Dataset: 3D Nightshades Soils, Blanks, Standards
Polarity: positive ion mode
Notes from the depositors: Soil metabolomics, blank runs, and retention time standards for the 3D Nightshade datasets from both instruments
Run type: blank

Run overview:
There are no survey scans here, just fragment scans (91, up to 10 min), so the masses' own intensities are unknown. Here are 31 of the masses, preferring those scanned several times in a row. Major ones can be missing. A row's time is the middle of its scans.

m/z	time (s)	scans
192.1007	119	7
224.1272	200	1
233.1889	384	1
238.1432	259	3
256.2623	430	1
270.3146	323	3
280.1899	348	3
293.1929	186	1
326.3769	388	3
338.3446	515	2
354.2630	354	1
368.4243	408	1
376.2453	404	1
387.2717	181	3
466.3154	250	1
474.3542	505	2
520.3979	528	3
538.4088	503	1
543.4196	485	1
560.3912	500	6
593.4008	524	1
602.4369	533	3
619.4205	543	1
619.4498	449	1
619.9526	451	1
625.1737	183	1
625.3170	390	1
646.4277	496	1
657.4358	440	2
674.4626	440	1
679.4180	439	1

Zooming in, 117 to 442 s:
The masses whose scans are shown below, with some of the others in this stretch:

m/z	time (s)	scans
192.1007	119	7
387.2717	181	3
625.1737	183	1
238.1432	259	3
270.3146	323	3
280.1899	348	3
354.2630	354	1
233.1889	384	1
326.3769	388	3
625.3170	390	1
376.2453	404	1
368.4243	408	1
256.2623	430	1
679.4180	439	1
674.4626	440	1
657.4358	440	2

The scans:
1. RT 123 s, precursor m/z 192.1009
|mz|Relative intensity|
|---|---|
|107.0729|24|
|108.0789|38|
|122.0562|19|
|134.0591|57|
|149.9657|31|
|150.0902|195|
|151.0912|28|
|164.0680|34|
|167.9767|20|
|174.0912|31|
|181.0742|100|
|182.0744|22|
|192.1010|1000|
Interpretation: The ion is C11H14NO2+. (p = 0.98). Class: Pyridines and derivatives. This scan alone may not settle the call.
Peak assignments:
  108.0789 = C7H10N+ (C4H4O2 lost)
  134.0591 = C8H8NO+ (C3H6O lost)
  150.0902 = C9H12NO+ (C2H2O lost)
  174.0912 = C11H12NO+ (H2O lost)
  192.1010 = C11H14NO2+ (precursor)

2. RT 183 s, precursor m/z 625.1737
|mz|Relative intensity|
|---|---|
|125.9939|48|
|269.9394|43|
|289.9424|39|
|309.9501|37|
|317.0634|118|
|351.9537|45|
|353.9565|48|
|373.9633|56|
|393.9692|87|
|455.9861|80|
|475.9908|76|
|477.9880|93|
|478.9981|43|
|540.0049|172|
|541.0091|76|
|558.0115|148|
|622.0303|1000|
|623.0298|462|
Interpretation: The ion is C28H33O16+. Much of the strong signal is not assigned to this ion.

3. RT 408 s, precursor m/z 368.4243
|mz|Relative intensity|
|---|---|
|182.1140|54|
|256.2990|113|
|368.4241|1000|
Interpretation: Tentatively methyltrioctylammonium, CCCCCCCC[N+](C)(CCCCCCCC)CCCCCCCC (C25H54N, [M]+). This scan alone may not settle the call. (p = 0.69).
Structure candidates for C25H54N [M]+, most likely first:
  methyltrioctylammonium, CCCCCCCC[N+](C)(CCCCCCCC)CCCCCCCC 0.69
  something else 0.31
Peak assignments:
  256.2990 = C17H38N+
  368.4241 = C25H54N+ (precursor)

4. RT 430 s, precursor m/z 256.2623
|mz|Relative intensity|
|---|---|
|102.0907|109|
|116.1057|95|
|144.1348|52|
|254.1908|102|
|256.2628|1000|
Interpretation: Ion C16H34NO+, likely [M+H]+ of C16H33NO; structure open. (p = 0.82). Class: Fatty Acyls.
Structure candidates for C16H33NO [M+H]+, most likely first:
  N-(9-methyldecyl)pentanamide, CCCCC(=O)NCCCCCCCCC(C)C 0.33
  N-undecylpentanamide, CCCCCCCCCCCNC(=O)CCCC 0.08
  N,N-dimethyltetradecanamide, CCCCCCCCCCCCCC(=O)N(C)C 0.05
  something else 0.54
Peak assignments:
  102.0907 = C5H12NO+
  116.1057 = C6H14NO+
  256.2628 = C16H34NO+ (precursor)

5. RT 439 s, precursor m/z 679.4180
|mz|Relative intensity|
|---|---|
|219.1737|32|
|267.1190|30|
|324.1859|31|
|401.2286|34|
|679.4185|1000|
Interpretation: Tentatively CC(C)(C)c1cc(CCC(=O)OCC(CO)(CO)COC(=O)CCc2cc(C(C)(C)C)c(O)c(C(C)(C)C)c2)cc(C(C)(C)C)c1O (C39H60O8, [M+Na]+). (p = 0.66).
Structure candidates for C39H60O8 [M+Na]+, most likely first:
  CC(C)(C)c1cc(CCC(=O)OCC(CO)(CO)COC(=O)CCc2cc(C(C)(C)C)c(O)c(C(C)(C)C)c2)cc(C(C)(C)C)c1O 0.66
  something else 0.34

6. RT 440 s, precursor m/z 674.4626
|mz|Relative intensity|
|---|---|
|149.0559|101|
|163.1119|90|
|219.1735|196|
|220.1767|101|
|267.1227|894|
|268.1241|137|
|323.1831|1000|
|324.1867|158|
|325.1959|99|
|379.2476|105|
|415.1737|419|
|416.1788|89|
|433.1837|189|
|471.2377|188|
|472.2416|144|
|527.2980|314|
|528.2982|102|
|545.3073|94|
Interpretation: Comes out with scan 5, and together they fit one molecule, C39H60O8, as [M+Na]+ there and [M+NH4]+ here. [M+NH4]+ of C39H60O8, probably CC(C)(C)c1cc(CCC(=O)OCC(CO)(CO)COC(=O)CCc2cc(C(C)(C)C)c(O)c(C(C)(C)C)c2)cc(C(C)(C)C)c1O. (p = 0.75). Class: Benzene and substituted derivatives.
Structure candidates for C39H60O8 [M+NH4]+, most likely first:
  CC(C)(C)c1cc(CCC(=O)OCC(CO)(CO)COC(=O)CCc2cc(C(C)(C)C)c(O)c(C(C)(C)C)c2)cc(C(C)(C)C)c1O 0.75
  something else 0.25
Peak assignments:
  163.1119 = C11H15O+
  219.1735 = C15H23O+ from *Cc1cc(C(C)(C)C)c(O)c(C(C)(C)C)c1
  267.1227 = C14H19O5+
  323.1831 = C18H27O5+
  325.1959 = C25H25+
  379.2476 = C22H35O5+
  433.1837 = C23H29O8+
  545.3073 = C31H45O8+

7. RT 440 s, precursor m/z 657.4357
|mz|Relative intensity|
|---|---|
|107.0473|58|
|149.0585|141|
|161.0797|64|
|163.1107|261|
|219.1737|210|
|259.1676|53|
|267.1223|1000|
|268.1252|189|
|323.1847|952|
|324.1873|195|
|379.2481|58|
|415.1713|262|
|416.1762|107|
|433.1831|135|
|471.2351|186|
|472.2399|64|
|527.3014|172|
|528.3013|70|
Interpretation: Elutes with scan 6, and the two masses fit one molecule, C39H60O8, as [M+NH4]+ there and [M+H]+ here. Tentatively CC(C)(C)c1cc(CCC(=O)OCC(CO)(CO)COC(=O)CCc2cc(C(C)(C)C)c(O)c(C(C)(C)C)c2)cc(C(C)(C)C)c1O (C39H60O8, [M+H]+). (p = 0.65). Class: Benzene and substituted derivatives.
Structure candidates for C39H60O8 [M+H]+, most likely first:
  CC(C)(C)c1cc(CCC(=O)OCC(CO)(CO)COC(=O)CCc2cc(C(C)(C)C)c(O)c(C(C)(C)C)c2)cc(C(C)(C)C)c1O 0.65
  CC(C)(C)c1cc(CCC(=O)OCC(C)(COC(=O)CCc2cc(C(C)(C)C)c(O)c(C(C)(C)C)c2)C(O)O)cc(C(C)(C)C)c1O 0.07
  something else 0.28
Peak assignments:
  107.0473 = C7H7O+
  149.0585 = C9H9O2+
  161.0797 = C7H13O4+
  163.1107 = C11H15O+
  219.1737 = C15H23O+
  259.1676 = C17H23O2+
  267.1223 = C14H19O5+
  323.1847 = C18H27O5+
  379.2481 = C22H35O5+
  415.1713 = C23H27O7+
  433.1831 = C23H29O8+
  471.2351 = C27H35O7+
  527.3014 = C31H43O7+

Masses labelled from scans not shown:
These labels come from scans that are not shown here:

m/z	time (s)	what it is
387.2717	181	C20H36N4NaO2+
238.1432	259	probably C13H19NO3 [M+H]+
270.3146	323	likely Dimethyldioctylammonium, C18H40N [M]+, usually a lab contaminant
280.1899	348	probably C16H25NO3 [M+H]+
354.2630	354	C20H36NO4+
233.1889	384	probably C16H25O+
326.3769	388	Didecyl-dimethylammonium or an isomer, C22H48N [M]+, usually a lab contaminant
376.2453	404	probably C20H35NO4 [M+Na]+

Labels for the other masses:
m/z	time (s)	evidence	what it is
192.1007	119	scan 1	probably C11H14NO2+
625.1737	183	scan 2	probably C28H33O16+ (the spectrum may be mixed)
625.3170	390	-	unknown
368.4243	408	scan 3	tentatively methyltrioctylammonium, C25H54N [M]+, usually a lab contaminant
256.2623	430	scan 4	probably C16H33NO [M+H]+
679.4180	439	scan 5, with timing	probably [M+Na]+ of the molecule that gives 674.4626 (C39H60O8), usually a lab contaminant
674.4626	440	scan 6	likely CC(C)(C)c1cc(CCC(=O)OCC(CO)(CO)COC(=O)CCc2cc(C(C)(C)C)c(O)c(C(C)(C)C)c2)cc(C(C)(C)C)c1O, C39H60O8 [M+NH4]+, usually a lab contaminant
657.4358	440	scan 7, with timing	probably [M+H]+ of the molecule that gives 674.4626 (C39H60O8), usually a lab contaminant

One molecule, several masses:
- At 440 s, 3 masses probably come from one molecule, likely CC(C)(C)c1cc(CCC(=O)OCC(CO)(CO)COC(=O)CCc2cc(C(C)(C)C)c(O)c(C(C)(C)C)c2)cc(C(C)(C)C)c1O (C39H60O8), usually a lab contaminant: 674.4626 [M+NH4]+, 657.4358 [M+H]+ and 679.4180 [M+Na]+.